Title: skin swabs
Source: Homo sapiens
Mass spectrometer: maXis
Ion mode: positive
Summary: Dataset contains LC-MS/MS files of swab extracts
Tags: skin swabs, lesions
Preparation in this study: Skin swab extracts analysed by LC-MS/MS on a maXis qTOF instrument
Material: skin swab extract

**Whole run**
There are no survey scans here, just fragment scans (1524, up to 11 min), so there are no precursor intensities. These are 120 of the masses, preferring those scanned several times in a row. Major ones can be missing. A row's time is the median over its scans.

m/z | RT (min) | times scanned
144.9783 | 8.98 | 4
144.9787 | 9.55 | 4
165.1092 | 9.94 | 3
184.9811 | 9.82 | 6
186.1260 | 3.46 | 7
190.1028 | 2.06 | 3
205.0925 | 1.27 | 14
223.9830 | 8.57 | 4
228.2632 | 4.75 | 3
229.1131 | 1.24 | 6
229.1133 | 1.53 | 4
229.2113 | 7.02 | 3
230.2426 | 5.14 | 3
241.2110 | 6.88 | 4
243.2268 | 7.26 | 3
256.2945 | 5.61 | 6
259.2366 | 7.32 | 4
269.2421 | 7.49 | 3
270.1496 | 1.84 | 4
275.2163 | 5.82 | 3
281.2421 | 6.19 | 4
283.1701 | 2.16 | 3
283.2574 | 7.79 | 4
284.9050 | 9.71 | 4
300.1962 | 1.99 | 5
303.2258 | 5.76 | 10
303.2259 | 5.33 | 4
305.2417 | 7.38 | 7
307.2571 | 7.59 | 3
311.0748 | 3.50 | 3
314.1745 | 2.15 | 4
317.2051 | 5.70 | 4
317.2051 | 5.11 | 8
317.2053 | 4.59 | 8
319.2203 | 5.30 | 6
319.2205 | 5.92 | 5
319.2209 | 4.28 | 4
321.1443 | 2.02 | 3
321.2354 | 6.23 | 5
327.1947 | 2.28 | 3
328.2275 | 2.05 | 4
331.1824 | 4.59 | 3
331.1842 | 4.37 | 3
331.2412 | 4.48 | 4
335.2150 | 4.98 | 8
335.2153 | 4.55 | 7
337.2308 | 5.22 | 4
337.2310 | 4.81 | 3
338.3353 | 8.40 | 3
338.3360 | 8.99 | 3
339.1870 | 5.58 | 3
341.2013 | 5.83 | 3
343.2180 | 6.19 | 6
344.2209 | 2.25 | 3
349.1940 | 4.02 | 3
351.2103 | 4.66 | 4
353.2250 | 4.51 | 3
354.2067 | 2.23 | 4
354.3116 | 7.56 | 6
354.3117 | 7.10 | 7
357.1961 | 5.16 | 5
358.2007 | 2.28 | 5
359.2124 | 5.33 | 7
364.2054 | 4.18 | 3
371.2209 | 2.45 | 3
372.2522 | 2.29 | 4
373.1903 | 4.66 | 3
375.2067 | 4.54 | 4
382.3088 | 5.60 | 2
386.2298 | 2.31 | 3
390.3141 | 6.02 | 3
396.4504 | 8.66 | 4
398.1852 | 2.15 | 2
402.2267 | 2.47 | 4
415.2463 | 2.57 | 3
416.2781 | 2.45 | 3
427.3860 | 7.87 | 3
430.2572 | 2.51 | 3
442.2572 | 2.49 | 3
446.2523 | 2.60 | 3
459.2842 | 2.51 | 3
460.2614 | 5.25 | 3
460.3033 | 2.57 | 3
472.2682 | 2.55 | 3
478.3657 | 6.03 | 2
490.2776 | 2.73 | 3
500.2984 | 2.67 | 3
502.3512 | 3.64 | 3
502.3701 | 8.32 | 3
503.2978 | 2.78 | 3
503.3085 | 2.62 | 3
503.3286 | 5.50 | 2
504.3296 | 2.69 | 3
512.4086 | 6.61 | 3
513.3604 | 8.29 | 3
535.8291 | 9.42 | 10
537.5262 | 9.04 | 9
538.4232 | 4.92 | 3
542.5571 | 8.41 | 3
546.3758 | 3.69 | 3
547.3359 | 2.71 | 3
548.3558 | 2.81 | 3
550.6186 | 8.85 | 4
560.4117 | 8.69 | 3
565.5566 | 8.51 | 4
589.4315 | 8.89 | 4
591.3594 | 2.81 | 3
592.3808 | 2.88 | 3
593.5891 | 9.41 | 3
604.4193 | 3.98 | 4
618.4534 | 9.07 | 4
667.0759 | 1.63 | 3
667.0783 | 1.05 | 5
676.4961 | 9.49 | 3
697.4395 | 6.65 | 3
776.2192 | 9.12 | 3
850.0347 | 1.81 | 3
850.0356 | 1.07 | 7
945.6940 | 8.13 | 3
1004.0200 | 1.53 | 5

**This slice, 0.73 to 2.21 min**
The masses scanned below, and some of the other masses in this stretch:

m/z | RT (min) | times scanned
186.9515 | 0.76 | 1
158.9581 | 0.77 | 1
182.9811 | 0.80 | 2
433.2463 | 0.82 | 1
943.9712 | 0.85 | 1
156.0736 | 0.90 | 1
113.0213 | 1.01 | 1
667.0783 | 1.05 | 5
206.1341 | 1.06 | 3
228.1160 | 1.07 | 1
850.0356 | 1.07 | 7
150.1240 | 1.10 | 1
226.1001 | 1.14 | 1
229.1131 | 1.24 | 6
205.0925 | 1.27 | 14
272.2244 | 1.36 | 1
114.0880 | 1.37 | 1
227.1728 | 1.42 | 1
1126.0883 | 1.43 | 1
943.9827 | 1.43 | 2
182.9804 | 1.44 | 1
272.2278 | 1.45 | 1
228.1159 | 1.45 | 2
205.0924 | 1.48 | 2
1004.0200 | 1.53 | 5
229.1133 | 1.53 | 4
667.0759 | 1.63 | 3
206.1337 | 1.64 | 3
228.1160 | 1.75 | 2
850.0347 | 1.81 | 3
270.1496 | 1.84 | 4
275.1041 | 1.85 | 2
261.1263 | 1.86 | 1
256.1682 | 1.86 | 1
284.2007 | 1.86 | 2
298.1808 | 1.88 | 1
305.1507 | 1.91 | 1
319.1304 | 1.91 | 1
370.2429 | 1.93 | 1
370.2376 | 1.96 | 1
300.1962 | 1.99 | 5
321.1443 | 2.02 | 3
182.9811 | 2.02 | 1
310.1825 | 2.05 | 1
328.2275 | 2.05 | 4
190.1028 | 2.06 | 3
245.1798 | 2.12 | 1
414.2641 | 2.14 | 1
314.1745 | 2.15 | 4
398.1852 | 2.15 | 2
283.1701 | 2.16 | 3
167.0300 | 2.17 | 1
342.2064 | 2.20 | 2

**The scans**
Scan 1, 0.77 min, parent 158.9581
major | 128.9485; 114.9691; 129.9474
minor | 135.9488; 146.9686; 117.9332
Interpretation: Neutral losses: CH2O to 128.9485, CO2 to 114.9691. No formula scored well. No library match.

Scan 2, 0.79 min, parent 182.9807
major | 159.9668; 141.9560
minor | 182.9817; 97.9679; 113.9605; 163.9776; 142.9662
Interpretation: Reads as inorganic or metal-containing ion.

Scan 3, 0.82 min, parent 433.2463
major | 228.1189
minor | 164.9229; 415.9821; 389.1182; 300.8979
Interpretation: [2M+Na]+ of C9H19NO4; a weak lead is Dexpanthenol, CC(C)(CO)C(O)C(=O)NCCCO or something close to it. This ion alone may not settle the call.
Annotated peaks:
228.1189 C9H19NNaO4+

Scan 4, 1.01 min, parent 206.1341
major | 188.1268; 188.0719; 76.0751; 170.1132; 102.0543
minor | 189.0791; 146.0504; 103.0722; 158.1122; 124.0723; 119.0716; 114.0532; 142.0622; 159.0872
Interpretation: Neutral losses: 2 H2O to 170.1132. No formula scored well. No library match.

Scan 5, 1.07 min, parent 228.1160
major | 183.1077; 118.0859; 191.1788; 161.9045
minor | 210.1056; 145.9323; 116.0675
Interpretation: Neutral losses: H2O to 210.1056. No formula scored well. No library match.

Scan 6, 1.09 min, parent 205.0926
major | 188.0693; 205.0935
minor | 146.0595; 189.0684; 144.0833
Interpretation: Ranked ion formulas (unconfirmed): C9H12F3N2+, score 0.17. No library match.

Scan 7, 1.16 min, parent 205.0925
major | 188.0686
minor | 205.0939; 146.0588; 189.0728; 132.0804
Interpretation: Ranked ion formulas (unconfirmed): C9H12F3N2+, score 0.19; C9H14N2NaO2+, score 0.08. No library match.

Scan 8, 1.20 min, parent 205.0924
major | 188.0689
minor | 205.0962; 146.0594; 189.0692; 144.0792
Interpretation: Ranked ion formulas (unconfirmed): C9H12F3N2+, score 0.19. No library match.

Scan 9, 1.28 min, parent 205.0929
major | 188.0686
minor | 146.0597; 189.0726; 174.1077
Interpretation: Ranked ion formulas (unconfirmed): C9H12F3N2+, score 0.23. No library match.

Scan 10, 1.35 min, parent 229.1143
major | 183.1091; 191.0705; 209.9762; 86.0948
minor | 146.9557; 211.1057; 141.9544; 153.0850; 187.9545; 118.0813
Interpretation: Neutral losses: CH2O2 to 183.1091. By mass alone: 86.0948 C5H12N+. No formula scored well. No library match.

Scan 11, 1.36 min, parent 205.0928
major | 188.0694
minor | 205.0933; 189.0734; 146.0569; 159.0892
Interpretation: Ranked ion formulas (unconfirmed): C9H12F3N2+, score 0.18; C9H14N2NaO2+, score 0.11. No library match.

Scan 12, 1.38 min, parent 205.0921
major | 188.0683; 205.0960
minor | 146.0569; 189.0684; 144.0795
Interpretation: Ranked ion formulas (unconfirmed): C9H14N2NaO2+, score 0.10. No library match.

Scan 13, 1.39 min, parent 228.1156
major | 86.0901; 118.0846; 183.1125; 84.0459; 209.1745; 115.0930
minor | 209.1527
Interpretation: By mass alone: 84.0459 C4H6NO+. No formula scored well. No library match.

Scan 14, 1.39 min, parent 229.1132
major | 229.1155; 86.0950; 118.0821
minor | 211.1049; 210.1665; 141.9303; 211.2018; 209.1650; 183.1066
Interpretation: Neutral losses: CH2O2 to 183.1066. By mass alone: 86.0950 C5H12N+. No formula scored well. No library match.

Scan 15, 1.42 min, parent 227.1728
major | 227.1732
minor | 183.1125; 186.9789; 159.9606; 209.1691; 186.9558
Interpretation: Tentative composition C12H23N2O2+. This scan alone may not settle the call.

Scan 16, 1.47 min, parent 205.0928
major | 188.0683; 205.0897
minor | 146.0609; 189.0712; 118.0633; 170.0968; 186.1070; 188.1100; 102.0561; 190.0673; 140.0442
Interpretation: Ranked ion formulas (unconfirmed): C9H12F3N2+, score 0.21; C9H14N2NaO2+, score 0.09. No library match.

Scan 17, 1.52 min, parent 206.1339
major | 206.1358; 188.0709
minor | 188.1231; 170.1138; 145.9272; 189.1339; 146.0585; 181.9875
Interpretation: Neutral losses: H2O to 188.1231, 2 H2O to 170.1138. No formula scored well. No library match.

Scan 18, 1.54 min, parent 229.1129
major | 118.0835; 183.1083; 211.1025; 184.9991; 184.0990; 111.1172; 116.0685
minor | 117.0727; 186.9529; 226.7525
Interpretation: Neutral losses: H2O to 211.1025, CH2O2 to 183.1083. By mass alone: 111.1172 C8H15+. No formula scored well. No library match.

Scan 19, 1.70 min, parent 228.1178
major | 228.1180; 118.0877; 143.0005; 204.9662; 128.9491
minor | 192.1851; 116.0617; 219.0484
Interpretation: Tentative composition C9H19NNaO4+. This ion alone may not settle the call.

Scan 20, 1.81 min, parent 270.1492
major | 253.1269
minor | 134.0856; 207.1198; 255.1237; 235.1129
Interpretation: Tentative composition C17H20NO2+. Some main peaks are unassigned, so the spectrum may be mixed.

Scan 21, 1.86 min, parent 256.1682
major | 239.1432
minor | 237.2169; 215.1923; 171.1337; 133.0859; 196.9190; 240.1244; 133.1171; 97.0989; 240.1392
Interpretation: Neutral losses: NH3 to 239.1432. Ranked ion formulas (unconfirmed): C17H22NO+, score 0.57. Top candidate: [M+H]+ of C17H21NO. Under C17H22NO+: fragments: 240.1392 C16H18NO+, 239.1432 C17H19O+. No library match.

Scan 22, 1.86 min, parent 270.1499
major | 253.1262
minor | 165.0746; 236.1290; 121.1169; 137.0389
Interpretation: Ranked ion formulas (unconfirmed): C14H24NO2S+, score 0.17. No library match.

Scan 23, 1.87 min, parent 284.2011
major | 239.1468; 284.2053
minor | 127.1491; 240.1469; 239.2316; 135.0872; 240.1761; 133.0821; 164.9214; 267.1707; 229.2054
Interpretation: By mass alone: 127.1491 C9H19+. Ranked ion formulas (unconfirmed): C16H30NOS+, score 0.11. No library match.

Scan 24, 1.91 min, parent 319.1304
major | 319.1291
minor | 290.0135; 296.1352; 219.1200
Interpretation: Tentative composition C19H20NaO3+. This ion alone may not settle the call.

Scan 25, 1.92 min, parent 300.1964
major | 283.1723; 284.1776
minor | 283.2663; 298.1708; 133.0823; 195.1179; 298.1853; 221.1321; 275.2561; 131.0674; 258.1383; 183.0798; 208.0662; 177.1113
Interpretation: Tentatively Miltirone, CC(C)C1=Cc2ccc3c(c2C(=O)C1=O)CCCC3(C)C (C19H22O2, [M+NH4]+). This scan alone may not settle the call.
Candidates for C19H22O2 [M+NH4]+, with the chance of each:
Miltirone, CC(C)C1=Cc2ccc3c(c2C(=O)C1=O)CCCC3(C)C (51%)
other (49%)
Annotated peaks:
283.1723 C19H23O2+ loss of NH3
221.1321 C17H17+
195.1179 C15H15+
183.0798 C13H11O+

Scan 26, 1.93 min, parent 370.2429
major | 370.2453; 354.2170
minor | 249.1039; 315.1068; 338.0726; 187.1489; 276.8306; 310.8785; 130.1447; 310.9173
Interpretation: Tentative composition C16H36NO8+. This scan alone may not settle the call. Some main peaks are unassigned, so the spectrum may be mixed.

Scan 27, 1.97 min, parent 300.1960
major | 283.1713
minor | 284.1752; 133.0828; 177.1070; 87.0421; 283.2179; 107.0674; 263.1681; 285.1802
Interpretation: [M+NH4]+ of C19H22O2; a weak lead is Miltirone, CC(C)C1=Cc2ccc3c(c2C(=O)C1=O)CCCC3(C)C or something close to it.
Candidates for C19H22O2 [M+NH4]+, with the chance of each:
Miltirone, CC(C)C1=Cc2ccc3c(c2C(=O)C1=O)CCCC3(C)C (43%)
other (57%)
Annotated peaks:
283.1713 C19H23O2+ loss of NH3
87.0421 C4H7O2+

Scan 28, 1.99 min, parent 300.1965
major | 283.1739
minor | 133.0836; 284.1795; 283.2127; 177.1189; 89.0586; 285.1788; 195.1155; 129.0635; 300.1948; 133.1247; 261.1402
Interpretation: Tentative composition C19H26NO2+.

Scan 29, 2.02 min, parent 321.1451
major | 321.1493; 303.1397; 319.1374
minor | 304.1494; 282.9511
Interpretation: Tentative composition C19H22NaO3+. This ion alone may not settle the call. Some main peaks are unassigned, so the spectrum may be mixed.

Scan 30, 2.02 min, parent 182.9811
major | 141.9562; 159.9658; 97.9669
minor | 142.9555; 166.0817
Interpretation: Reads as inorganic or metal-containing ion.

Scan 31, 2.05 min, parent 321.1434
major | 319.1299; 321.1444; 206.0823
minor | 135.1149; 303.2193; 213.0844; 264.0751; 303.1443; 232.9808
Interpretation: Tentative composition C19H22NaO3+. This ion alone may not settle the call.

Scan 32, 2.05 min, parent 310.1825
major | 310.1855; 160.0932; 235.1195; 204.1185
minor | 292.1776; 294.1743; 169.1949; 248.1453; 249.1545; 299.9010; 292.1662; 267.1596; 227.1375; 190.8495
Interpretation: Tentative composition C13H28NO7+. This scan alone may not settle the call.

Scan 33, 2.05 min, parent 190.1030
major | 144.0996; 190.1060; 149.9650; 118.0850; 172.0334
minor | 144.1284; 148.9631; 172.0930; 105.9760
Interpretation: Neutral losses: H2O to 172.0930. By mass alone: 118.0850 C5H12NO2+. No formula scored well. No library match.

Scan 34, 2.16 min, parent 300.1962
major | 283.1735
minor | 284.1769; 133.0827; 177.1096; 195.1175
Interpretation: Tentative composition C19H26NO2+.

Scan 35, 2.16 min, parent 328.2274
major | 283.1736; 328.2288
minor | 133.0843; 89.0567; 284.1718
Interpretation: Tentative composition C21H30NO2+. The call may need more than this one scan. Some main peaks are unassigned, so the spectrum may be mixed.

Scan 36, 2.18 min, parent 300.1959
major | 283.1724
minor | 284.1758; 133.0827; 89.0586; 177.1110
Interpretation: Tentative composition C19H26NO2+.

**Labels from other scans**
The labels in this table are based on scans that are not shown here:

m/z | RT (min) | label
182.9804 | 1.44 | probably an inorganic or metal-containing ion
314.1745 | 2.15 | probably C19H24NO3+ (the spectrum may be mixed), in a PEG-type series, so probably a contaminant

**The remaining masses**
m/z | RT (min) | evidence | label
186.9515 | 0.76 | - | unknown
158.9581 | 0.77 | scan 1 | unknown
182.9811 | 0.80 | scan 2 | probably an inorganic or metal-containing ion
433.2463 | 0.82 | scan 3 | tentatively Dexpanthenol or an isomer, C9H19NO4 [2M+Na]+
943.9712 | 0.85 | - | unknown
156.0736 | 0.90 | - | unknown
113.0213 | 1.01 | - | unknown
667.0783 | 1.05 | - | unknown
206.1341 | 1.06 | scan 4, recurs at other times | unknown (perhaps background, or a peak's tail)
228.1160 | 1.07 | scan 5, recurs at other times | unknown (perhaps background, or a peak's tail)
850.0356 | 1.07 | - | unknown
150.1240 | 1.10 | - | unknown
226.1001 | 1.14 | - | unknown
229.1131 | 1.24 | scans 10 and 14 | unknown
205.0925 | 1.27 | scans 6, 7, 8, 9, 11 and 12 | unknown
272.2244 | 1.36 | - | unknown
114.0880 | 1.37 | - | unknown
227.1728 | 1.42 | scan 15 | tentatively C12H23N2O2+
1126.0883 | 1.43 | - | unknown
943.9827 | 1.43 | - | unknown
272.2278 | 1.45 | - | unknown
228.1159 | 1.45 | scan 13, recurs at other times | unknown (perhaps background, or a peak's tail)
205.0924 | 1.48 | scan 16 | unknown
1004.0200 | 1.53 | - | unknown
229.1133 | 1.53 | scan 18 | unknown
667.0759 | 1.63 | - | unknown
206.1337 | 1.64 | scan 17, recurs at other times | unknown (perhaps background, or a peak's tail)
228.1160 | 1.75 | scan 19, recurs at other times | tentatively C9H19NNaO4+ (perhaps background, or a peak's tail)
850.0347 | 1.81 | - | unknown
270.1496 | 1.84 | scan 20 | tentatively C17H20NO2+ (the spectrum may be mixed), in a PEG-type series, so probably a contaminant
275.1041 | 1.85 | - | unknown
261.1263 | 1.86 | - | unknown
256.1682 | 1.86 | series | probably an ethoxylated polymer, in a series with steps of C2H4O
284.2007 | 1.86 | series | probably an ethoxylated polymer, in a series with steps of C2H4O
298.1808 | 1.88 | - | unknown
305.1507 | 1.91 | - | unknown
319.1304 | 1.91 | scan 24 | tentatively C19H20NaO3+
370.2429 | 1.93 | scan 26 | tentatively C16H36NO8+ (the spectrum may be mixed)
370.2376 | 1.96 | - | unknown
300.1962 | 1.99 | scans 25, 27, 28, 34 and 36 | tentatively Miltirone, C19H22O2 [M+NH4]+, though it lies in a PEG-type series
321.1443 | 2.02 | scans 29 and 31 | tentatively C19H22NaO3+ (the spectrum may be mixed)
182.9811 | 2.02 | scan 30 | probably an inorganic or metal-containing ion
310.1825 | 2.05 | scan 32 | tentatively C13H28NO7+, in a PEG-type series, so probably a contaminant
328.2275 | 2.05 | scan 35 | tentatively C21H30NO2+ (the spectrum may be mixed), in a PEG-type series, so probably a contaminant
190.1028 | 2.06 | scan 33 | unknown
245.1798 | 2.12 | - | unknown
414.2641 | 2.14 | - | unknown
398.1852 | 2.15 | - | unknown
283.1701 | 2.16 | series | probably an ethoxylated polymer, in a series with steps of C2H4O
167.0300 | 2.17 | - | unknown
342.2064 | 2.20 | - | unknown